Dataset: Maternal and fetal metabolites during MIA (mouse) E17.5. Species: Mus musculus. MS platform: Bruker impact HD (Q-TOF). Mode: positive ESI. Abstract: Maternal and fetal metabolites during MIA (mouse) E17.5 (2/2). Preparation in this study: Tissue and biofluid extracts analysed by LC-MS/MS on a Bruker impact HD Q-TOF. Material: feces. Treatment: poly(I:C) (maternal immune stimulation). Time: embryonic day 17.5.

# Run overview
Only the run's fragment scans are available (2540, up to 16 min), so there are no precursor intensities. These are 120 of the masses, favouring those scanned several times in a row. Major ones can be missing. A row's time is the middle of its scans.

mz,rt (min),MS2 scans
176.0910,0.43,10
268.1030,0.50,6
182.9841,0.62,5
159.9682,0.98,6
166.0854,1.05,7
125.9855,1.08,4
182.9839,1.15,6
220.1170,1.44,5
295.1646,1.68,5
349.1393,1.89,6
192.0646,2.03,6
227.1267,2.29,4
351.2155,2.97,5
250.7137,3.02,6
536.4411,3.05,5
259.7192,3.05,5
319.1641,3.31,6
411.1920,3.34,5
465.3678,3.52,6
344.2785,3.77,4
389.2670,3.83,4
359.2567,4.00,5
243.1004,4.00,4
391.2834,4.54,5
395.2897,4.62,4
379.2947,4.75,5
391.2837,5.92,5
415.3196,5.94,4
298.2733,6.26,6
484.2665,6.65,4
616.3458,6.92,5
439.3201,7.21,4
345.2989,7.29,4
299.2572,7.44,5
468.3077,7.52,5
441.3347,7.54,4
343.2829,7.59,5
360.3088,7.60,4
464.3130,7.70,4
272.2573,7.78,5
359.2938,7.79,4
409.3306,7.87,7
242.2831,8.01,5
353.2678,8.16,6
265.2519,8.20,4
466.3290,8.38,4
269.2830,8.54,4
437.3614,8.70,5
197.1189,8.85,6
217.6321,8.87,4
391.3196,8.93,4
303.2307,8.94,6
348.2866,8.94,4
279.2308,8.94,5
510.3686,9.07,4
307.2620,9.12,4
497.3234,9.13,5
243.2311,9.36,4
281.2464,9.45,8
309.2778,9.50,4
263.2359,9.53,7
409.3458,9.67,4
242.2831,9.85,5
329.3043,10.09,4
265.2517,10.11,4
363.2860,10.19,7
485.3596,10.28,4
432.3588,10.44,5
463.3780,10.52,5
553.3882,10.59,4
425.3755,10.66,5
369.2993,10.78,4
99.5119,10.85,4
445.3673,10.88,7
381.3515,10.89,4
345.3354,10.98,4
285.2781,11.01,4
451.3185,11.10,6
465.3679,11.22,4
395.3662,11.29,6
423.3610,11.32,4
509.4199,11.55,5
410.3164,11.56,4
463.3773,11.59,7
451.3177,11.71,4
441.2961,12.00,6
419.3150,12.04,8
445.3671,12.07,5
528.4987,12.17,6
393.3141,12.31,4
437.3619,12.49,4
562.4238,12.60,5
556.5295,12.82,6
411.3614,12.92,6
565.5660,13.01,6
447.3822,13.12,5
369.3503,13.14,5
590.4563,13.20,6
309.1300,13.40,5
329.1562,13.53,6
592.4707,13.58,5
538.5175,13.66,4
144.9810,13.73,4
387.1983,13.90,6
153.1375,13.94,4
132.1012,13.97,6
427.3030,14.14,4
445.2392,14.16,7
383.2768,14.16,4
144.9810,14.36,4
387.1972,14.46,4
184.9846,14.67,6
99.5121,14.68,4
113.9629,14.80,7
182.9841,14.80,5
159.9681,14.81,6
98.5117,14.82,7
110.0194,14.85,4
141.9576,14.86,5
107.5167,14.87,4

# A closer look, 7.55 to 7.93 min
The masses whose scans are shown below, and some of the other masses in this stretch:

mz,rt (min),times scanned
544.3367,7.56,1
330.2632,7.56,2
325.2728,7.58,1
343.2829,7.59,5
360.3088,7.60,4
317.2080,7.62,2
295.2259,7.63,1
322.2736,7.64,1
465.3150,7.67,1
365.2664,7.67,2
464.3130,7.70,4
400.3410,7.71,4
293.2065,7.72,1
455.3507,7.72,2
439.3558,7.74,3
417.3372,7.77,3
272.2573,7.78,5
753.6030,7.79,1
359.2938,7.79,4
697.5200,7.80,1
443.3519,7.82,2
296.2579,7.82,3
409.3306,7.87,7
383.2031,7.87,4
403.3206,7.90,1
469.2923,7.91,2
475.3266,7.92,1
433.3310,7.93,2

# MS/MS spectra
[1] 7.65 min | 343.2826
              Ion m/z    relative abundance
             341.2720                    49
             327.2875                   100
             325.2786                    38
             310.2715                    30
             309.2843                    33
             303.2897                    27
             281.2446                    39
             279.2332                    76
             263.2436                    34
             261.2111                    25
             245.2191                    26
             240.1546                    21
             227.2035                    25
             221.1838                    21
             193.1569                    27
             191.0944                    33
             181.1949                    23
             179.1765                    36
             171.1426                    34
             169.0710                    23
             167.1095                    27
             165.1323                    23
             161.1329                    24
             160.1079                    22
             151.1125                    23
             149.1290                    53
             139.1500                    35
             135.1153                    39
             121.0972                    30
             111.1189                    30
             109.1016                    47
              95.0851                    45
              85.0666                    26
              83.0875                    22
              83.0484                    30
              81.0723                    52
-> Best ion formula, uncertain: C20H39O4+. Some main peaks are unassigned, so the spectrum may be mixed.

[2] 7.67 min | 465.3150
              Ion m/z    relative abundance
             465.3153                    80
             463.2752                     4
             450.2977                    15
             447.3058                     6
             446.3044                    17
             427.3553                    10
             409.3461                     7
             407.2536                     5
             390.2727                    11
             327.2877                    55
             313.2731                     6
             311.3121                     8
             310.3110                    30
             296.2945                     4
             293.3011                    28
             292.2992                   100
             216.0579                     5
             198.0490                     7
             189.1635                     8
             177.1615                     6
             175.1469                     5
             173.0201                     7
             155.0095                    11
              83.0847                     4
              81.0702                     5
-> A weak lead: LPE O-18:2, C23H46NO6P, [M+H]+. The selected precursor is its M+1 isotope peak.

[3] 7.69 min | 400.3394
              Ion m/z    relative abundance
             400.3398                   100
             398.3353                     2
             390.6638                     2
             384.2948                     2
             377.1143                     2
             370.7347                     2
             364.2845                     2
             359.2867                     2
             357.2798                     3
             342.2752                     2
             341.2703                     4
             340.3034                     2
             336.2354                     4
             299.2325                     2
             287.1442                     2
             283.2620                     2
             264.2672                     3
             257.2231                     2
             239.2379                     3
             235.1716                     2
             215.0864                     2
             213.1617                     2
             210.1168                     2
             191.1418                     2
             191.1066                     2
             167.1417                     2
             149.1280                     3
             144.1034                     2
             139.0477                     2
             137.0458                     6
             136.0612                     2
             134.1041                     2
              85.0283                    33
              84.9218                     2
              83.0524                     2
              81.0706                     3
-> The ion is C23H46NO4+. Class: Fatty Acyls.
Peaks: 85.0283 C4H5O2+; 167.1417 C11H19O+; 191.1066 C12H15O2+; 191.1418 C13H19O+; 213.1617 C16H21+; 264.2672 C18H34N+; 283.2620 C18H35O2+; 400.3398 C23H46NO4+ precursor

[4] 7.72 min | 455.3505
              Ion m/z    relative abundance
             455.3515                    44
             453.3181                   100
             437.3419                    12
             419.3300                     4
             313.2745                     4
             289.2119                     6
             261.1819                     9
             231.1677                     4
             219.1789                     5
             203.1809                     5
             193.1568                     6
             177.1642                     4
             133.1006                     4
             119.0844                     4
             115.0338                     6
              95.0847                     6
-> The ion is C30H47O3+. A better scan would help confirm this. Some main peaks are unassigned, so the spectrum may be mixed.

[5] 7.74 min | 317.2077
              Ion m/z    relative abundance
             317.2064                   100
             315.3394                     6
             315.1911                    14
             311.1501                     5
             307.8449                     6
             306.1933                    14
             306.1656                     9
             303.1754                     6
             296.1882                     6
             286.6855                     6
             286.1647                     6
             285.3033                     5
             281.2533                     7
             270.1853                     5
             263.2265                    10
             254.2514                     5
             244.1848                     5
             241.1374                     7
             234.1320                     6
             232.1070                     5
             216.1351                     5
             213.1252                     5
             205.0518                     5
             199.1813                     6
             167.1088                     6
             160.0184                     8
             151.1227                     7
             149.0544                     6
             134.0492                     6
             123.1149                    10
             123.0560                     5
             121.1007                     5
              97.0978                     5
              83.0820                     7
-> The ion is C18H30NaO3+. Another ion of the same compound would help confirm this.

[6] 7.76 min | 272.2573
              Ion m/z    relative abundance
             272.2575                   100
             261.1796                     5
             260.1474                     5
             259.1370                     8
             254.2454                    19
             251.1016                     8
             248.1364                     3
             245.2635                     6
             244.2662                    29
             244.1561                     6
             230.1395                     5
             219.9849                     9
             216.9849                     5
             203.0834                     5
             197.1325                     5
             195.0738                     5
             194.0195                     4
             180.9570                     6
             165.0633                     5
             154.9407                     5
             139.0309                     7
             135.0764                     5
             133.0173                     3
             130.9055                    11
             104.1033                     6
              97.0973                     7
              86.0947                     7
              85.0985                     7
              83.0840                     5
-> The ion is C16H34NO2+.

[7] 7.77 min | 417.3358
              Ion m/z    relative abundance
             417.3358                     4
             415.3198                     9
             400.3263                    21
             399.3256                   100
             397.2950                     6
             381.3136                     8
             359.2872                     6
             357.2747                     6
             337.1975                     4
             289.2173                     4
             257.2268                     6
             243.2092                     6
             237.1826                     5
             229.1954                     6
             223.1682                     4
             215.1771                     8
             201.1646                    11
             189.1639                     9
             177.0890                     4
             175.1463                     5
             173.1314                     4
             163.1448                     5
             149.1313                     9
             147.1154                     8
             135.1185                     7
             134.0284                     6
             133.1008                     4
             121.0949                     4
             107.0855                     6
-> The ion is C27H45O3+. Class: Steroids and steroid derivatives.
Peaks: 107.0855 C8H11+; 133.1008 C10H13+; 147.1154 C11H15+; 149.1313 C11H17+; 173.1314 C13H17+; 175.1463 C13H19+; 177.0890 C11H13O2+; 189.1639 C14H21+; 215.1771 C16H23+; 223.1682 C14H23O2+; 237.1826 C15H25O2+; 243.2092 C18H27+; 357.2747 C24H37O2+; 381.3136 C27H41O+; 399.3256 C27H43O2+; 417.3358 C27H45O3+ precursor

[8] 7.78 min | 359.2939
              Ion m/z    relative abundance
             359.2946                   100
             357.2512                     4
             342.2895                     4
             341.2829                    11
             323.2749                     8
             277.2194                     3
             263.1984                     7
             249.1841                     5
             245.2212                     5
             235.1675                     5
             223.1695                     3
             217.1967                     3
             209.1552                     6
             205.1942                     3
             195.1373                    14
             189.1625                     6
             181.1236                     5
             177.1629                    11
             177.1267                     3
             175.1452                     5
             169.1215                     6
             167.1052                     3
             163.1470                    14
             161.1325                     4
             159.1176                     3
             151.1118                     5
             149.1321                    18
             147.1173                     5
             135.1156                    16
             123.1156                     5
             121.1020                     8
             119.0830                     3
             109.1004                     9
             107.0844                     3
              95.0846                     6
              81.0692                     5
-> [M+H-H2O]+ of C24H40O3; best candidate, uncertain: Lithocholic acid, CC(CCC(=O)O)C1CCC2C3CCC4CC(O)CCC4(C)C3CCC12C. Class: Steroids and steroid derivatives.
Ranked candidates for C24H40O3 [M+H-H2O]+: Lithocholic acid, CC(CCC(=O)O)C1CCC2C3CCC4CC(O)CCC4(C)C3CCC12C, p=52%; CC(CCC(=O)O)C1CCC2C3CCC4(O)CCCCC4(C)C3CCC12C, p=4%; CC(CCC(=O)O)C1CCC2C3CCC4CCCC(O)C4(C)C3CCC12C, p=4%; something else, p=40%
Peaks: 81.0692 C6H9+; 95.0846 C7H11+; 107.0844 C8H11+; 109.1004 C8H13+; 123.1156 C9H15+; 135.1156 C10H15+; 149.1321 C11H17+; 151.1118 C10H15O+; 161.1325 C12H17+; 163.1470 C12H19+; 167.1052 C10H15O2+; 169.1215 C10H17O2+; 177.1267 C12H17O+; 177.1629 C13H21+; 189.1625 C14H21+; 195.1373 C12H19O2+; 205.1942 C15H25+; 223.1695 C14H23O2+; 235.1675 C15H23O2+; 249.1841 C16H25O2+; 263.1984 C17H27O2+; 341.2829 C24H37O+; 342.2895 C24H38O+•; 359.2946 C24H39O2+ precursor

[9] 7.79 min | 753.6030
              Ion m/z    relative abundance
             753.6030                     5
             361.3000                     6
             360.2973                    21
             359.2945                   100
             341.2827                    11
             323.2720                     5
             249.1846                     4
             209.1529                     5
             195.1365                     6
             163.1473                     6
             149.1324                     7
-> Comes out with scan 8, and the two masses fit one molecule, C24H40O3, as [M+H-H2O]+ there and [2M+H]+ here. That would make the ion C48H81O6+.
Peaks: 149.1324 C11H17+; 163.1473 C12H19+; 195.1365 C12H19O2+; 209.1529 C13H21O2+; 249.1846 C16H25O2+; 323.2720 C24H35+; 341.2827 C24H37O+; 359.2945 C24H39O2+; 753.6030 C48H81O6+ precursor

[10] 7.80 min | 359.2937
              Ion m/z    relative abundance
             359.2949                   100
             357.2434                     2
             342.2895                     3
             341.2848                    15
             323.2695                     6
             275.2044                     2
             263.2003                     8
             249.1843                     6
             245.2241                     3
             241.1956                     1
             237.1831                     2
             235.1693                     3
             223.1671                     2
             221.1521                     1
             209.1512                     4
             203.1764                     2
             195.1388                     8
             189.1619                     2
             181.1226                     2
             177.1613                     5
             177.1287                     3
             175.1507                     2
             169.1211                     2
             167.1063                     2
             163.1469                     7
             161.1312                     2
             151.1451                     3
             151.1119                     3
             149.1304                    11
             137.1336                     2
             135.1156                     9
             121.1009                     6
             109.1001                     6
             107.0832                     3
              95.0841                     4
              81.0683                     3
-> [M+H-H2O]+ of C24H40O3; best candidate, uncertain: Lithocholic acid, CC(CCC(=O)O)C1CCC2C3CCC4CC(O)CCC4(C)C3CCC12C. Class: Steroids and steroid derivatives.
Ranked candidates for C24H40O3 [M+H-H2O]+: Lithocholic acid, CC(CCC(=O)O)C1CCC2C3CCC4CC(O)CCC4(C)C3CCC12C, p=52%; CC(CCC(=O)O)C1CCC2C3CCC4(O)CCCCC4(C)C3CCC12C, p=4%; CC(CCC(=O)O)C1CCC2C3CCC4CCCC(O)C4(C)C3CCC12C, p=4%; something else, p=40%
Peaks: 95.0841 C7H11+; 109.1001 C8H13+; 121.1009 C9H13+; 135.1156 C10H15+; 151.1119 C10H15O+; 161.1312 C12H17+; 163.1469 C12H19+; 167.1063 C10H15O2+; 169.1211 C10H17O2+; 189.1619 C14H21+; 209.1512 C13H21O2+; 221.1521 C14H21O2+; 223.1671 C14H23O2+; 235.1693 C15H23O2+; 237.1831 C15H25O2+; 245.2241 C18H29+; 249.1843 C16H25O2+; 263.2003 C17H27O2+; 323.2695 C24H35+; 359.2949 C24H39O2+ precursor

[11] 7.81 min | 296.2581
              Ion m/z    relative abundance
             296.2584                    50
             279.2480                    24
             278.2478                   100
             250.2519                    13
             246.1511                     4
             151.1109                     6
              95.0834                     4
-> Likely formula C18H33NO2 ([M+H]+, ion C18H34NO2+).
Peaks: 151.1109 C10H15O+; 250.2519 C17H32N+; 278.2478 C18H32NO+; 296.2584 C18H34NO2+ precursor

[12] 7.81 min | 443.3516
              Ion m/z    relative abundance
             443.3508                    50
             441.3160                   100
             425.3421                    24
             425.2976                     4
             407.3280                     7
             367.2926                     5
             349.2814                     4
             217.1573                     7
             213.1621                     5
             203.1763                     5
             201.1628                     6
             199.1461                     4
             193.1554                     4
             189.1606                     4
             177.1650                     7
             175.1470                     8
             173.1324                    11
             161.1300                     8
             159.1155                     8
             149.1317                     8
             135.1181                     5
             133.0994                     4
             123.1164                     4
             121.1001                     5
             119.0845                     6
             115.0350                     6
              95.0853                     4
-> The ion is C29H47O3+. A better scan would help confirm this.

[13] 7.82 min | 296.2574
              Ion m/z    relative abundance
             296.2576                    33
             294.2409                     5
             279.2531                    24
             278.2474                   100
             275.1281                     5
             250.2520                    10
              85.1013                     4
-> Likely formula C18H33NO2 ([M+H]+, ion C18H34NO2+).
Peaks: 85.1013 C6H13+; 250.2520 C17H32N+; 278.2474 C18H32NO+; 296.2576 C18H34NO2+ precursor

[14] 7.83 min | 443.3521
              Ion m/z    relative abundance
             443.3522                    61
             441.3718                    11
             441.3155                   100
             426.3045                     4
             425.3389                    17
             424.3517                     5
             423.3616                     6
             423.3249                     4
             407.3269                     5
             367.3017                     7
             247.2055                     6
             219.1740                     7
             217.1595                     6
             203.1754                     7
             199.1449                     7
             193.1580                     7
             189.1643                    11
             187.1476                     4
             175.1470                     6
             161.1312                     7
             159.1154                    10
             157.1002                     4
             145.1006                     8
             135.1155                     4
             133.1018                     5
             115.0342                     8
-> Best ion formula, uncertain: C29H47O3+.

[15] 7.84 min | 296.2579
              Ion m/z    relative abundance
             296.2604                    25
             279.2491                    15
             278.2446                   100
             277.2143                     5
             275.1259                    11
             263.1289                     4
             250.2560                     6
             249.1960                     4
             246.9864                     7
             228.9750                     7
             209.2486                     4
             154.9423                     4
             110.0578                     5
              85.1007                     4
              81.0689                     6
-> Likely formula C18H33NO2 ([M+H]+, ion C18H34NO2+).
Peaks: 81.0689 C6H9+; 85.1007 C6H13+; 278.2446 C18H32NO+

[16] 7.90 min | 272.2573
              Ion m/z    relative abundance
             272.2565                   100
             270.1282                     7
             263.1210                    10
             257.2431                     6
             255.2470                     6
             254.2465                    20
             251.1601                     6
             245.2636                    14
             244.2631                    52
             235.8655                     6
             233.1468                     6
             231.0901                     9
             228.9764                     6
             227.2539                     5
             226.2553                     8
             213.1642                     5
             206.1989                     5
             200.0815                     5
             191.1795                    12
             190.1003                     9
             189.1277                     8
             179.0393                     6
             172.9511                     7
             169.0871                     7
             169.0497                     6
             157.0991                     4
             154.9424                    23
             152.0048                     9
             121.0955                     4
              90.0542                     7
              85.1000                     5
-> The ion is C16H34NO2+.

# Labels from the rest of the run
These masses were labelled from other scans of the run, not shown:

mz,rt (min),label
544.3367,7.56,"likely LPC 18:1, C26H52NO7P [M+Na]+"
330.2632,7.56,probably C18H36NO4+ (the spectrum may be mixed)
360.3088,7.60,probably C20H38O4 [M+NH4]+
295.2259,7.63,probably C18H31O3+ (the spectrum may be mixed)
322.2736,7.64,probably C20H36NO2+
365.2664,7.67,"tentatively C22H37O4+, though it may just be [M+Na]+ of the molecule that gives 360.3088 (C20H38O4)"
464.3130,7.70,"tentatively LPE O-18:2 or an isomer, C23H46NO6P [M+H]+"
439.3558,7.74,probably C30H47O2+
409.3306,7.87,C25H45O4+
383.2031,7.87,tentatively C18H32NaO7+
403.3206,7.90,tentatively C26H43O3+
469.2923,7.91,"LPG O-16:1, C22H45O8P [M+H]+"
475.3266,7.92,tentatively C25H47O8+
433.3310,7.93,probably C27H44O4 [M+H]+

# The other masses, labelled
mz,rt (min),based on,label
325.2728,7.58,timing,probably [M+H-H2O]+ of the molecule that gives 360.3088 (C20H38O4)
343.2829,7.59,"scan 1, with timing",probably [M+H]+ of the molecule that gives 360.3088 (C20H38O4)
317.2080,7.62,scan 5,probably C18H30NaO3+
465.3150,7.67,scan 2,perhaps an isotope peak of C23H47NO6P+
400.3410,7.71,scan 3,C23H46NO4+
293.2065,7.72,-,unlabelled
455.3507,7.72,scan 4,probably C30H47O3+ (the spectrum may be mixed)
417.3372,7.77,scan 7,C27H45O3+
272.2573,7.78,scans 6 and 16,probably C16H34NO2+
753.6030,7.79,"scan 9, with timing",probably [2M+H]+ of the molecule that gives 359.2938 (tentatively Lithocholic acid)
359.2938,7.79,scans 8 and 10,"tentatively Lithocholic acid, C24H40O3 [M+H-H2O]+"
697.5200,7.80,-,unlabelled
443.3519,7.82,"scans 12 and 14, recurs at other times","probably C29H47O3+ (perhaps background, or a peak's tail)"
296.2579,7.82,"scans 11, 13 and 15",probably C18H33NO2 [M+H]+

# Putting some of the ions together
- At 7.60 min, 3 masses probably come from one molecule, C20H38O4: 360.3088 [M+NH4]+, 343.2829 [M+H]+ and 325.2728 [M+H-H2O]+.
- At 7.79 min, 2 masses probably come from one molecule, tentatively Lithocholic acid (C24H40O3): 359.2938 [M+H-H2O]+ and 753.6030 [2M+H]+.